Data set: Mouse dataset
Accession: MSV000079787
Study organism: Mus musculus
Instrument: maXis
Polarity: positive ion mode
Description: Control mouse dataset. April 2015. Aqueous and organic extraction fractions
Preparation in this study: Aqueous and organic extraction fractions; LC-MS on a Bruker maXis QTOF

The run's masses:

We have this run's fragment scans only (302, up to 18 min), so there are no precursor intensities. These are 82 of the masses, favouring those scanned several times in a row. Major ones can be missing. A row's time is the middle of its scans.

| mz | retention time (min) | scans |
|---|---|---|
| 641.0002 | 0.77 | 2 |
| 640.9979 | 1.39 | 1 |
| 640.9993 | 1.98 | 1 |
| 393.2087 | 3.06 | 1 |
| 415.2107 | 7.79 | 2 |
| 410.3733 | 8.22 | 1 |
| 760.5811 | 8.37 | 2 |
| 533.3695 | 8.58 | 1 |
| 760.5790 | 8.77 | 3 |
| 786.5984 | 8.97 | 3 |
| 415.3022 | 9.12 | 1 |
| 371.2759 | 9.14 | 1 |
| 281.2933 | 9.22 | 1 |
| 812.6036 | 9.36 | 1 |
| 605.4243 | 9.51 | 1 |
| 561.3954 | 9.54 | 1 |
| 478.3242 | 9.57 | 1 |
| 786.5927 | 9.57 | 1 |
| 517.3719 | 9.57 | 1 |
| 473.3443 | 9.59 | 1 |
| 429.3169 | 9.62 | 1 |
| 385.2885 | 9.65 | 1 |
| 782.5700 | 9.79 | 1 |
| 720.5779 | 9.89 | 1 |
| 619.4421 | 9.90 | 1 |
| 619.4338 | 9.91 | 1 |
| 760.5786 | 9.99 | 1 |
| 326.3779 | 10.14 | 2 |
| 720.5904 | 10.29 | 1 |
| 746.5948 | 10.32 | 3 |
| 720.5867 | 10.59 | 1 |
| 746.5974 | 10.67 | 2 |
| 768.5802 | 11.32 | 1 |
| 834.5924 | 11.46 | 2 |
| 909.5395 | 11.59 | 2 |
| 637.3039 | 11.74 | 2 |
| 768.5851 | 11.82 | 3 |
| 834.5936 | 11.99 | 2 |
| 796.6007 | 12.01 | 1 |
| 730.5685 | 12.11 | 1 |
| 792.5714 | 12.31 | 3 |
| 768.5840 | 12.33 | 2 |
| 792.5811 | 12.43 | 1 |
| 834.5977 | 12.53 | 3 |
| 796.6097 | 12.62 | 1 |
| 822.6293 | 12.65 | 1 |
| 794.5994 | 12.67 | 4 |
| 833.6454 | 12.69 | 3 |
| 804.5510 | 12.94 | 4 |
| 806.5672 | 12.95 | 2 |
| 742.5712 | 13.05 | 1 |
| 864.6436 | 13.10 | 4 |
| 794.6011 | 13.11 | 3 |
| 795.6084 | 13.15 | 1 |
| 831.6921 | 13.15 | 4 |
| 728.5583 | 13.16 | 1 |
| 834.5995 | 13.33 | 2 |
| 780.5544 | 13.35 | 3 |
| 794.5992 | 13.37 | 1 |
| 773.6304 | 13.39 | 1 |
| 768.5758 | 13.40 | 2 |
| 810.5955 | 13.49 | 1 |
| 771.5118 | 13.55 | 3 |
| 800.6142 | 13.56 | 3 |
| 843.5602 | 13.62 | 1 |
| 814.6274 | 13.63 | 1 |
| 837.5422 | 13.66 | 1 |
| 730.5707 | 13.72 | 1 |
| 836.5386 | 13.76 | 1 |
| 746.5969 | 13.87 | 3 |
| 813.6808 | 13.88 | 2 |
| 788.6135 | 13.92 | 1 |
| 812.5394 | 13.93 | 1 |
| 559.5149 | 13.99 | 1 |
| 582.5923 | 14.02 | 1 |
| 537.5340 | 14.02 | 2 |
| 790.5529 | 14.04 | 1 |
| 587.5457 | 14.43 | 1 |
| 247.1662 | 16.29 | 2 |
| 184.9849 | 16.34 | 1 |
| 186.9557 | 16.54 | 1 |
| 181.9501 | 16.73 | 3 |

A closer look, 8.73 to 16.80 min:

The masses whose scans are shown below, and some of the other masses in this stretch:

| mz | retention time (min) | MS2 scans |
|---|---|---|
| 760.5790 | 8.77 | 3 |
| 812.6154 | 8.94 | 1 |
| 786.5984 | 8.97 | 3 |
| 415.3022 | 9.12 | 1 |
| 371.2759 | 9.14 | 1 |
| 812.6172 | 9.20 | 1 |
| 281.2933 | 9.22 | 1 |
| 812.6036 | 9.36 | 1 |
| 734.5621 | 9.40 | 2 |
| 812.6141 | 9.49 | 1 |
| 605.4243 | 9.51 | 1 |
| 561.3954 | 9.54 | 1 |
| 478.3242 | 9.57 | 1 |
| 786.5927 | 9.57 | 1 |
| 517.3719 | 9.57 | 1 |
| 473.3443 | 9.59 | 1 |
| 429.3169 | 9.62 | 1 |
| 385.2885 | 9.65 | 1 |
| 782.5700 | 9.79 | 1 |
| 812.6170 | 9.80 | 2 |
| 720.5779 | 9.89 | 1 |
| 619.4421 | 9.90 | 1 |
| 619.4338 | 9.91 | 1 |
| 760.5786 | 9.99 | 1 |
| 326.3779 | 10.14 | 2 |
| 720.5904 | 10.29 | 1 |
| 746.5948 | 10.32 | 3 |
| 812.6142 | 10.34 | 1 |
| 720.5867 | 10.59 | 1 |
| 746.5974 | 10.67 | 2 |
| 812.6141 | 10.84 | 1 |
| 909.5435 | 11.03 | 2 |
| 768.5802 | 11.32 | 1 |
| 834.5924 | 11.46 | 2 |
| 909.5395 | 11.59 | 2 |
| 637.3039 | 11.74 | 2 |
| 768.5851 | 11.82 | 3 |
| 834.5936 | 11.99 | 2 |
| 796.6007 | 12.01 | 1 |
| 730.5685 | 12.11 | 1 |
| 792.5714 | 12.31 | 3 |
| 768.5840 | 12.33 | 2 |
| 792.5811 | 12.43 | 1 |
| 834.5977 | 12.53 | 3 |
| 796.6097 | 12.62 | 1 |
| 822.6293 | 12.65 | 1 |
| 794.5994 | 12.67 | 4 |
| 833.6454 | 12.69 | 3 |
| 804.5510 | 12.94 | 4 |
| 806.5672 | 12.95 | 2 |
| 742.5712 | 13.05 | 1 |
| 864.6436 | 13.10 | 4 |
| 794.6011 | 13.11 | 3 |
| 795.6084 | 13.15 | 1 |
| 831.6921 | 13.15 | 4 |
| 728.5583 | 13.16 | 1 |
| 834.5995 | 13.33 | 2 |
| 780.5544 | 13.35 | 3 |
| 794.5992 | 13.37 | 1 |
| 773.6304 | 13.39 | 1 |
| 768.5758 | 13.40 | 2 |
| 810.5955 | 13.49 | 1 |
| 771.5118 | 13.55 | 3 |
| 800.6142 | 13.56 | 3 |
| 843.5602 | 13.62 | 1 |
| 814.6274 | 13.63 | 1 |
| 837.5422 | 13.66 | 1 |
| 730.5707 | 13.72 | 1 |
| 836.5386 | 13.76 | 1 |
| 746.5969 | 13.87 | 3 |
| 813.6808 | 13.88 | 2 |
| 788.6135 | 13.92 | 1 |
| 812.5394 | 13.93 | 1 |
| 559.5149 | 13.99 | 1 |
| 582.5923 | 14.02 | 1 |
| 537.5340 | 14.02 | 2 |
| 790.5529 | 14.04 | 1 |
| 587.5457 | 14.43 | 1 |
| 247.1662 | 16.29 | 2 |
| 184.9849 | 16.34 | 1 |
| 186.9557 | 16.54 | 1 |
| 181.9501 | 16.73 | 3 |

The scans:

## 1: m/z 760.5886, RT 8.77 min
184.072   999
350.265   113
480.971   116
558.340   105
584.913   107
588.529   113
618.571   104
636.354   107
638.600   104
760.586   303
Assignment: Tentatively the lipid PC 34:1 (C42H82NO8P, [M+H]+). This scan alone may not settle the call.

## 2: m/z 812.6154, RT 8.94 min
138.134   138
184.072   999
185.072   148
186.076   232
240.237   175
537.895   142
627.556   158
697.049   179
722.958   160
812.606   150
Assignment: PC 38:3, C46H86NO8P, [M+H]+; phosphatidylcholine by its class-specific fragments.

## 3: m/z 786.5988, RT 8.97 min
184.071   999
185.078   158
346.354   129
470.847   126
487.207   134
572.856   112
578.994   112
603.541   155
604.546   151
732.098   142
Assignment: [M+H]+ of PC 36:2, C44H84NO8P (rule-based lipid annotation).

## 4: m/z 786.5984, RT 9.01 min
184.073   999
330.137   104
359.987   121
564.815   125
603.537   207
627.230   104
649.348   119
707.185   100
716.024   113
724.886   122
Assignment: phosphatidylcholine; PC 36:2; C44H84NO8P; [M+H]+.

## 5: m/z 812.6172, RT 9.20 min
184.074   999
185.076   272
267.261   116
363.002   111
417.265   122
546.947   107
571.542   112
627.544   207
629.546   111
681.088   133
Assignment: [M+H]+ of PC 38:3, C46H86NO8P (rule-based lipid annotation).
Fragment ions:
  571.542 C39H71O2+
  629.546 C41H73O4+

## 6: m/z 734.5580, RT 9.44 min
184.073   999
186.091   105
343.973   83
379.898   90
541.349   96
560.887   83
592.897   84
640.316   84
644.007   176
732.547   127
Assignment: Tentative formulas, best first: C40H82NO6P2+ 0.11.

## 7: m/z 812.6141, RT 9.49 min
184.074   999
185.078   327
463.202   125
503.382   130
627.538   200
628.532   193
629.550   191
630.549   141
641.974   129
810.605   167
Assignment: [M+H]+ of PC 38:3, C46H86NO8P (rule-based lipid annotation).
Fragment ions:
  503.382 C28H56O5P+
  629.550 C41H73O4+

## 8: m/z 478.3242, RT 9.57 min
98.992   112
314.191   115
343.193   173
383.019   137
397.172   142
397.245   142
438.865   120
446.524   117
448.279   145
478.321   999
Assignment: Ion formula probably C33H40N3+. This scan alone may not settle the call.

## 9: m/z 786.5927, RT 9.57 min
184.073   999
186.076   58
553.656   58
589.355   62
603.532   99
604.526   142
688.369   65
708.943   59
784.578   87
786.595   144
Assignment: Ion formula probably C44H85NO8P+. This scan alone may not settle the call.
Fragment ions:
  603.532 C39H71O4+
  604.526 C38H70NO4+
  786.595 C44H85NO8P+ precursor

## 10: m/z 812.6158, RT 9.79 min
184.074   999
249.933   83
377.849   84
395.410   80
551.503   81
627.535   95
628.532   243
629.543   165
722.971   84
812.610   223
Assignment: Level 3: PC 38:3 | C46H86NO8P | [M+H]+.
Fragment ions:
  551.503 C35H67O4+
  627.535 C41H71O4+

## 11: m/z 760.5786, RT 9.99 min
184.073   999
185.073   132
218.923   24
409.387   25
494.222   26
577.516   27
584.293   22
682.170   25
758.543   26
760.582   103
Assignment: Likely formula C42H82NO8P ([M+H]+, ion C42H83NO8P+). Class: Glycerophospholipids.

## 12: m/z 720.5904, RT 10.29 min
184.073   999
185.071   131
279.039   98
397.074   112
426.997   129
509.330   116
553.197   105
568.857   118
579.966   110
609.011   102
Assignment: [M+H]+ of PC O-32:0, C40H82NO7P (rule-based lipid annotation).

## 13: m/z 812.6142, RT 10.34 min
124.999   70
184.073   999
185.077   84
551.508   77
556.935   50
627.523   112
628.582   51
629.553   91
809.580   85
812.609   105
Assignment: Lipid: PC 38:3 (C46H86NO8P, [M+H]+).
Fragment ions:
  124.999 C2H6O4P+
  627.523 C40H69NO4+•
  812.609 C46H87NO8P+ precursor

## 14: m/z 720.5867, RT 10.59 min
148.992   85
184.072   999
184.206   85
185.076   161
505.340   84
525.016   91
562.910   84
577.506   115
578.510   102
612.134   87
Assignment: [M+H]+ of PC O-32:0, C40H82NO7P (rule-based lipid annotation). Sum composition; the individual chains are not resolved.
Fragment ions:
  184.206 C12H26N+

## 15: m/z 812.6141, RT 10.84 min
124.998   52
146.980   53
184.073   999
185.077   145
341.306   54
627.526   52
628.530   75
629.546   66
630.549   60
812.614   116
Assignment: Likely formula C46H86NO8P ([M+H]+, ion C46H87NO8P+). Class: Glycerophospholipids.
Fragment ions:
  628.530 C40H70NO4+
  629.546 C41H73O4+
  812.614 C46H87NO8P+ precursor

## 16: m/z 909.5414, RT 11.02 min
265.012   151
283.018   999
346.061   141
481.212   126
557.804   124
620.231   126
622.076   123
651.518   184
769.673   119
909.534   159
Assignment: Likely the lipid PI O-38:5;O (C47H83O13P, [M+Na]+).
Fragment ions:
  283.018 C6H13NaO9P+
  909.534 C47H83NaO13P+ precursor

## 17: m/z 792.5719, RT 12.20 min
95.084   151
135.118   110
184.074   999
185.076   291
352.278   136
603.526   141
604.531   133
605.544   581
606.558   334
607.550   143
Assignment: Likely formula C42H82NO10P ([M+H]+, ion C42H83NO10P+). Class: Glycerophospholipids.
Fragment ions:
  135.118 C10H15+
  604.531 C38H70NO4+
  606.558 C35H77NO4P+

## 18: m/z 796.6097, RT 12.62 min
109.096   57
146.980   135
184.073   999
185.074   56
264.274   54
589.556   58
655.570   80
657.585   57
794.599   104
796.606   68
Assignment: Tentatively the lipid PC O-38:5 (C46H84NO7P, [M+H]+). The selected precursor is its M+2 isotope peak.

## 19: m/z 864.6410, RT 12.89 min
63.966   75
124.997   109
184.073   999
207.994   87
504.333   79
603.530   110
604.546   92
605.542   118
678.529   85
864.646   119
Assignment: Tentatively the lipid PC 42:5 (C50H90NO8P, [M+H]+).
Fragment ions:
  603.530 C39H71O4+
  864.646 C50H91NO8P+ precursor

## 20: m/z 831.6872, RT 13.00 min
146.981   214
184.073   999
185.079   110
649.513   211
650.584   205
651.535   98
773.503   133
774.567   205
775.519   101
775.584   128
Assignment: Ion formula probably C47H96N2O7P+.
Fragment ions:
  185.079 C9H13O4+
  649.513 C36H74O7P+
  651.535 C36H76O7P+

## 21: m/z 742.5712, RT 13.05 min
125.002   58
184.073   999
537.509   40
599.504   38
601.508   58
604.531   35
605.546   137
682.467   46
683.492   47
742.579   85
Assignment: Likely formula C42H80NO7P ([M+H]+, ion C42H81NO7P+). Class: Glycerophospholipids.
Fragment ions:
  605.546 C39H73O4+
  742.579 C42H81NO7P+ precursor

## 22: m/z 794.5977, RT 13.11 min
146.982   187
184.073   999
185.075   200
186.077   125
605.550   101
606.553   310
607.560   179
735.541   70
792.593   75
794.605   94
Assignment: Tentatively the lipid PC O-38:5 (C46H84NO7P, [M+H]+). This scan alone may not settle the call.
Fragment ions:
  605.550 C39H73O4+
  606.553 C35H77NO4P+
  794.605 C46H85NO7P+ precursor

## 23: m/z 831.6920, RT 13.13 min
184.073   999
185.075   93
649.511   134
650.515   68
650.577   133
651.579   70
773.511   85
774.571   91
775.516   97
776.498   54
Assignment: Likely the lipid SM 42:1;O3 (C47H95N2O7P, [M+H]+).
Fragment ions:
  649.511 C36H74O7P+

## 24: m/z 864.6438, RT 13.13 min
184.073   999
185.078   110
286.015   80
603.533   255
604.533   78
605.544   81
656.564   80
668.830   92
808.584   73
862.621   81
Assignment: PC 42:5, C50H90NO8P, [M+H]+; phosphatidylcholine by its class-specific fragments.
Fragment ions:
  603.533 C39H71O4+
  808.584 C46H83NO8P+

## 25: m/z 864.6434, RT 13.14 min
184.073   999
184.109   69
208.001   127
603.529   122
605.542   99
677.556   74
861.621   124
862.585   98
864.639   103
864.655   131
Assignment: Likely the lipid PC 42:5 (C50H90NO8P, [M+H]+).
Fragment ions:
  184.109 C6H19NO3P+
  864.639 C50H91NO8P+ precursor

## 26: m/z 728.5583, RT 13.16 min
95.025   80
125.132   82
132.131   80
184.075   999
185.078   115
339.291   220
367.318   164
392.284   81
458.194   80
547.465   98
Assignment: Likely formula C41H78NO7P ([M+H]+, ion C41H79NO7P+). Class: Glycerophospholipids.
Fragment ions:
  125.132 C9H17+
  339.291 C24H37N+•
  367.318 C23H43O3+

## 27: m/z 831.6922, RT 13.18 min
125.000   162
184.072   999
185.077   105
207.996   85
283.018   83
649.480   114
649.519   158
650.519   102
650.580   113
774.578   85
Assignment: Likely formula C47H92NO7P ([M+NH4]+, ion C47H96N2O7P+).
Fragment ions:
  125.000 C2H6O4P+
  649.519 C36H74O7P+

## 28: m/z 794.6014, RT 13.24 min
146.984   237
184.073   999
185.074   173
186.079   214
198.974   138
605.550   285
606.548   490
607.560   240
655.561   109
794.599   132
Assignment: Likely formula C46H84NO7P ([M+H]+, ion C46H85NO7P+). Class: Glycerophospholipids.
Fragment ions:
  146.984 C4H4O4P+
  605.550 C39H73O4+
  655.561 C43H75O4+
  794.599 C46H85NO7P+ precursor

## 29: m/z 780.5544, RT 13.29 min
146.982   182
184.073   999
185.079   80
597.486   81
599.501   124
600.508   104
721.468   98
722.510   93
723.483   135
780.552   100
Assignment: Likely the lipid PC 36:5 (C44H78NO8P, [M+H]+).
Fragment ions:
  185.079 C9H13O4+
  599.501 C39H67O4+
  722.510 C41H73NO7P+
  723.483 C40H70NO8P+•
  780.552 C44H79NO8P+ precursor

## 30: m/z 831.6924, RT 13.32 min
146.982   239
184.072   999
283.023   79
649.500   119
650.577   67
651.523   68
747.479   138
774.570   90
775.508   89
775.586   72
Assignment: Likely formula C47H92NO7P ([M+NH4]+, ion C47H96N2O7P+). Class: Glycerophospholipids.
Fragment ions:
  650.577 C37H81NO5P+

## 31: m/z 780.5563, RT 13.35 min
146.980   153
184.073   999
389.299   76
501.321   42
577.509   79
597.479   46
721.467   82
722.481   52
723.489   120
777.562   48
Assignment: Likely the lipid PC 36:5 (C44H78NO8P, [M+H]+).
Fragment ions:
  723.489 C41H72O8P+

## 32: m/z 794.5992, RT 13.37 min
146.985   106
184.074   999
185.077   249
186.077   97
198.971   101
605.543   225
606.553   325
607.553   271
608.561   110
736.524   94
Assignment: Ion formula probably C46H85NO7P+.
Fragment ions:
  606.553 C35H77NO4P+
  608.561 C38H74NO4+
  736.524 C42H75NO7P+

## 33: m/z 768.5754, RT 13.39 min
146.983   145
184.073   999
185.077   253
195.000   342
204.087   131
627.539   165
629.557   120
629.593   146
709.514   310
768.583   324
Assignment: Not annotated.

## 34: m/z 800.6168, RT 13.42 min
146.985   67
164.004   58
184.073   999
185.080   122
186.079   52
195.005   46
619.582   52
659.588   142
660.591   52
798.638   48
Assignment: Ion formula probably C45H87NO8P+.
Fragment ions:
  185.080 C9H13O4+
  195.005 C5H8O6P+
  619.582 C44H75O+

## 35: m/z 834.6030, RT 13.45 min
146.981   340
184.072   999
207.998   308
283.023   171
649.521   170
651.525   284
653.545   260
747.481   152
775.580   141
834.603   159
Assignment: Likely the lipid PC 40:6 (C48H84NO8P, [M+H]+).
Fragment ions:
  775.580 C46H82NO6P+•
  834.603 C48H85NO8P+ precursor

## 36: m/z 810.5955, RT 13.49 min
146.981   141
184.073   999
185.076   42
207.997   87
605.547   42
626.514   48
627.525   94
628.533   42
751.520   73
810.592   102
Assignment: The ion is C44H86NNaO8P+. Class: Glycerophospholipids.
Fragment ions:
  146.981 C2H5NaO4P+
  207.997 C3H8NNaO6P+
  751.520 C41H77NaO8P+
  810.592 C44H86NNaO8P+ precursor

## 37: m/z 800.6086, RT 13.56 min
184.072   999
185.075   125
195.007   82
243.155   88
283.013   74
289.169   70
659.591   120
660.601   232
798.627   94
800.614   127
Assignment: The ion is C45H87NO8P+. Class: Glycerophospholipids. This scan alone may not settle the call.
Fragment ions:
  659.591 C43H79O4+
  660.601 C39H83NO4P+
  800.614 C45H87NO8P+ precursor

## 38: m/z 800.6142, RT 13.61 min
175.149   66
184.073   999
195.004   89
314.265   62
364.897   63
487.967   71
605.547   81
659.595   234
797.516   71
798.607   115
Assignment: The ion is C45H87NO8P+. Class: Glycerophospholipids.
Fragment ions:
  195.004 C5H8O6P+
  605.547 C39H73O4+
  659.595 C43H79O4+

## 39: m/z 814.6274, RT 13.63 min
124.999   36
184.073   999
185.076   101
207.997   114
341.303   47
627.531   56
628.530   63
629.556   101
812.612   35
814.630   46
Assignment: Likely formula C46H88NO8P ([M+H]+, ion C46H89NO8P+). Class: Glycerophospholipids.
Fragment ions:
  341.303 C21H41O3+
  814.630 C46H89NO8P+ precursor

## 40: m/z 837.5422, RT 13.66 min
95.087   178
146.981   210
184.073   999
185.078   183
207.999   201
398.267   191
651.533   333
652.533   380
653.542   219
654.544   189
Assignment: Not annotated.

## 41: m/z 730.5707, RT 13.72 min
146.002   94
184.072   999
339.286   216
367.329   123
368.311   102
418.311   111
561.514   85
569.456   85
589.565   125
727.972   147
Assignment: Ion formula probably C41H81NO7P+. Class: Glycerophospholipids.
Fragment ions:
  339.286 C21H39O3+
  589.565 C36H78O3P+

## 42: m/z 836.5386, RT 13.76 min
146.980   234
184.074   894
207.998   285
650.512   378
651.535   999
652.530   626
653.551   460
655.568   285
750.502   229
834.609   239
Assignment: Likely the lipid PS 40:6 (C46H78NO10P, [M+H]+).
Fragment ions:
  146.980 C3HNO6+•
  653.551 C43H73O4+
  655.568 C43H75O4+
  750.502 C42H73NO8P+

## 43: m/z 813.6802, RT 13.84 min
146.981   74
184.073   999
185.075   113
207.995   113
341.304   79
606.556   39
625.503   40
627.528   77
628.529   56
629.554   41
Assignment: Likely the lipid SM 42:2;O2 (C47H93N2O6P, [M+H]+).
Fragment ions:
  341.304 C21H41O3+

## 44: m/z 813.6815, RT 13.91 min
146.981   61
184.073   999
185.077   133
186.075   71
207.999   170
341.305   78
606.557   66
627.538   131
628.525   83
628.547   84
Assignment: Likely formula C47H93N2O6P ([M+H]+, ion C47H94N2O6P+). Class: Sphingolipids.
Fragment ions:
  207.999 C5H7NO6P+
  606.557 C35H77NO4P+

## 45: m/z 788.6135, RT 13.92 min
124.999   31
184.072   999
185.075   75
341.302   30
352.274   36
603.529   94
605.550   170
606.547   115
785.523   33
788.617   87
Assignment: PC 36:1, C44H86NO8P, [M+H]+; phosphatidylcholine by its class-specific fragments.
Fragment ions:
  603.529 C39H71O4+
  605.550 C39H73O4+
  788.617 C44H87NO8P+ precursor

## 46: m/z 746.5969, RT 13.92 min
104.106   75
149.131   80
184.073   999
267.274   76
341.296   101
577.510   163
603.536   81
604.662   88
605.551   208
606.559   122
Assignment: Not annotated.

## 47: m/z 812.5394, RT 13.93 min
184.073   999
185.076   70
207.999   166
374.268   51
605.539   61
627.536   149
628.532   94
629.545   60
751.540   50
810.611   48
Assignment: Ion formula probably C44H79NO10P+. Class: Glycerophospholipids.
Fragment ions:
  207.999 C5H7NO6P+
  374.268 C23H36NO3+
  627.536 C41H71O4+
  629.545 C41H73O4+

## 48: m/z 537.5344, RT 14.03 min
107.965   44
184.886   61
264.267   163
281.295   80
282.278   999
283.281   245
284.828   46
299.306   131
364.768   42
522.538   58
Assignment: Likely formula C34H68N2O2 ([M+H]+, ion C34H69N2O2+). This scan alone may not settle the call.
Fragment ions:
  264.267 C18H34N+
  281.295 C18H37N2+
  282.278 C18H36NO+
  299.306 C18H39N2O+
Ranked candidates for C34H68N2O2 [M+H]+:
  N-[2-(hexadecanoylamino)ethyl]hexadecanamide, CCCCCCCCCCCCCCCC(=O)NCCNC(=O)CCCCCCCCCCCCCCC: 25%
  2-hexyl-N-[2-(2-hexyldecanoylamino)ethyl]decanamide, CCCCCCCCC(CCCCCC)C(=O)NCCNC(=O)C(CCCCCC)CCCCCCCC: 3%
  not listed: 72%

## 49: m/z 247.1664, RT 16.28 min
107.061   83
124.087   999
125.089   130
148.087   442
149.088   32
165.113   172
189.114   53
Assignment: Ion formula probably C12H19N6+.
Fragment ions:
  107.061 C6H7N2+
  124.087 C6H10N3+
  148.087 C8H10N3+
  165.113 C8H13N4+
  189.114 C10H13N4+

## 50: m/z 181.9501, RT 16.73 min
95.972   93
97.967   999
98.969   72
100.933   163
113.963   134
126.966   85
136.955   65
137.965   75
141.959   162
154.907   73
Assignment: Reads as inorganic or metal-containing ion. This scan alone may not settle the call.

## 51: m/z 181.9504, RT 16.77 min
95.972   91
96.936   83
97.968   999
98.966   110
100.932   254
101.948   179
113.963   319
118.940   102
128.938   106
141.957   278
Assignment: Reads as inorganic or metal-containing ion.

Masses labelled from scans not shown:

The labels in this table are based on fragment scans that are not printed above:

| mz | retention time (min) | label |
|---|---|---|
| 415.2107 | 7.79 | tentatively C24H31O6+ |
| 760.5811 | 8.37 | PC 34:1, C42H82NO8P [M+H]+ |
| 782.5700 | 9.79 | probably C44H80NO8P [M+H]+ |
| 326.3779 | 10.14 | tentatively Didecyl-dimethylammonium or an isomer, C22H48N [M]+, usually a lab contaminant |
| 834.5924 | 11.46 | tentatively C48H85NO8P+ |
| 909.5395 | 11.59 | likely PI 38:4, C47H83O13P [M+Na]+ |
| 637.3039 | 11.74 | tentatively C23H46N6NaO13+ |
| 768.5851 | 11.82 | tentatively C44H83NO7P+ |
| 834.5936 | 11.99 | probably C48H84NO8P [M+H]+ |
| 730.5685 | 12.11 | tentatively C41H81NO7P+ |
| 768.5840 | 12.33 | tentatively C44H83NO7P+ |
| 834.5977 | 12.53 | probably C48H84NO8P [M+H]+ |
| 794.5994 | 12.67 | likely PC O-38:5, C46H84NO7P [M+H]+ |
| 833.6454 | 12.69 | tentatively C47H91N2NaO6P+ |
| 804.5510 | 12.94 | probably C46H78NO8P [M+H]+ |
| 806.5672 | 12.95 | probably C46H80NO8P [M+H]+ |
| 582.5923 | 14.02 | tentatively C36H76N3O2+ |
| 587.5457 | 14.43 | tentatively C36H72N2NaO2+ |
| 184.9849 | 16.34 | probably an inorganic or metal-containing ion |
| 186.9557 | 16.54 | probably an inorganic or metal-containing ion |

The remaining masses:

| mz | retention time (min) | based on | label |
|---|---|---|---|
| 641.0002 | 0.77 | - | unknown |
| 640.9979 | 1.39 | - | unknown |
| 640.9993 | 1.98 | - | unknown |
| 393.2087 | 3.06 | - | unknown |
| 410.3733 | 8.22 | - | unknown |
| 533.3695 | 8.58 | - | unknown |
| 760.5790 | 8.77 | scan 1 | tentatively PC 34:1, C42H82NO8P [M+H]+ |
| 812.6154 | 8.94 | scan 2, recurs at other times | PC 38:3, C46H86NO8P [M+H]+ (perhaps background, or a peak's tail) |
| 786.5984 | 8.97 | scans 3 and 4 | PC 36:2, C44H84NO8P [M+H]+ |
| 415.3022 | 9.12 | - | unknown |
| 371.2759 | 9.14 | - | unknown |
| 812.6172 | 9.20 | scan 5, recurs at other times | PC 38:3, C46H86NO8P [M+H]+ (perhaps background, or a peak's tail) |
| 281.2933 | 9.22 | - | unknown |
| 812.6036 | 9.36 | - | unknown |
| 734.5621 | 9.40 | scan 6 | unknown |
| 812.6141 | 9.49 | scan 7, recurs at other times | PC 38:3, C46H86NO8P [M+H]+ (perhaps background, or a peak's tail) |
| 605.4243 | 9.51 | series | probably a PEG-type polymer or detergent, one of a series 44.026 Da apart in neutral mass |
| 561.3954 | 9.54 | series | probably a PEG-type polymer or detergent, one of a series 44.026 Da apart in neutral mass |
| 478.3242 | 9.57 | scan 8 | tentatively C33H40N3+ |
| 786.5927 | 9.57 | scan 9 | tentatively C44H85NO8P+ |
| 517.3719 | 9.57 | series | probably a PEG-type polymer or detergent, one of a series 44.026 Da apart in neutral mass |
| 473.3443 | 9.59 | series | probably a PEG-type polymer or detergent, one of a series 44.026 Da apart in neutral mass |
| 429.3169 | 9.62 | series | probably a PEG-type polymer or detergent, one of a series 44.026 Da apart in neutral mass |
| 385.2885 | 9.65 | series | probably a PEG-type polymer or detergent, one of a series 44.026 Da apart in neutral mass |
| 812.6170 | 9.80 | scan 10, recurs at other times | PC 38:3, C46H86NO8P [M+H]+ (perhaps background, or a peak's tail) |
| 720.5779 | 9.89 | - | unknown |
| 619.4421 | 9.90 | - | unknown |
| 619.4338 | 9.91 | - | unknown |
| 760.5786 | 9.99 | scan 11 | probably C42H82NO8P [M+H]+ |
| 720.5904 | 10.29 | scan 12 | PC O-32:0, C40H82NO7P [M+H]+ |
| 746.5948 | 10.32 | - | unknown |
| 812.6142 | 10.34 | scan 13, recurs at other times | PC 38:3, C46H86NO8P [M+H]+ (perhaps background, or a peak's tail) |
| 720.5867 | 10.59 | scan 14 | PC O-32:0, C40H82NO7P [M+H]+ |
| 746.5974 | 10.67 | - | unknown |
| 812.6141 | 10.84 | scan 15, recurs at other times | probably C46H86NO8P [M+H]+ (perhaps background, or a peak's tail) |
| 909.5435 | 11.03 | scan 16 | likely PI O-38:5;O, C47H83O13P [M+Na]+ |
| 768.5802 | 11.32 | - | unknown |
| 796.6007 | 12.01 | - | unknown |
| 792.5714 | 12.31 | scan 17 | probably C42H82NO10P [M+H]+ |
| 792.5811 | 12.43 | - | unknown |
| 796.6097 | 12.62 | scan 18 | perhaps an isotope peak of C46H85NO7P+ |
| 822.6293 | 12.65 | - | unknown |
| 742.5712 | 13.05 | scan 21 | probably C42H80NO7P [M+H]+ |
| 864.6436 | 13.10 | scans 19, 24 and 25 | PC 42:5, C50H90NO8P [M+H]+ |
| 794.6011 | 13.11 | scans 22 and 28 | tentatively PC O-38:5, C46H84NO7P [M+H]+ |
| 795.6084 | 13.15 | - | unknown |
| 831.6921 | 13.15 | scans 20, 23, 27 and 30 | likely SM 42:1;O3, C47H95N2O7P [M+H]+ |
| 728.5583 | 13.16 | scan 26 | probably C41H78NO7P [M+H]+ |
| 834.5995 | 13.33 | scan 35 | likely PC 40:6, C48H84NO8P [M+H]+ |
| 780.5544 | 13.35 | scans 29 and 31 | likely PC 36:5, C44H78NO8P [M+H]+ |
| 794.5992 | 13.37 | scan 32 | tentatively C46H85NO7P+ |
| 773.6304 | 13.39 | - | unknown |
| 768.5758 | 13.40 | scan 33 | unknown |
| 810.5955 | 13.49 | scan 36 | C44H86NNaO8P+ |
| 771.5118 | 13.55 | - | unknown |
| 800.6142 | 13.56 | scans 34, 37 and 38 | tentatively C45H87NO8P+ |
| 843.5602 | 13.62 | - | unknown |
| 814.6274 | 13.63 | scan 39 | probably C46H88NO8P [M+H]+ |
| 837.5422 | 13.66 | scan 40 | unknown |
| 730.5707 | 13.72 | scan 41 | tentatively C41H81NO7P+ |
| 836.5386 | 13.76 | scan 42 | likely PS 40:6, C46H78NO10P [M+H]+ |
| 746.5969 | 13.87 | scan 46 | unknown |
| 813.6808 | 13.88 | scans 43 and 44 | likely SM 42:2;O2, C47H93N2O6P [M+H]+ |
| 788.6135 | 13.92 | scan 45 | PC 36:1, C44H86NO8P [M+H]+ |
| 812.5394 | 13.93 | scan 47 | tentatively C44H79NO10P+ |
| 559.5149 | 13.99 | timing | probably [M+Na]+ of the molecule that gives 537.5340 (C34H68N2O2) |
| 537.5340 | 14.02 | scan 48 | probably C34H68N2O2 [M+H]+ |
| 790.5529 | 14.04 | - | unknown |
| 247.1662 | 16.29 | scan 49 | tentatively C12H19N6+ |
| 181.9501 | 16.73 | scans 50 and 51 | probably an inorganic or metal-containing ion |

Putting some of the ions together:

- At 14.02 min, 2 masses probably come from one molecule, C34H68N2O2: 537.5340 [M+H]+ and 559.5149 [M+Na]+.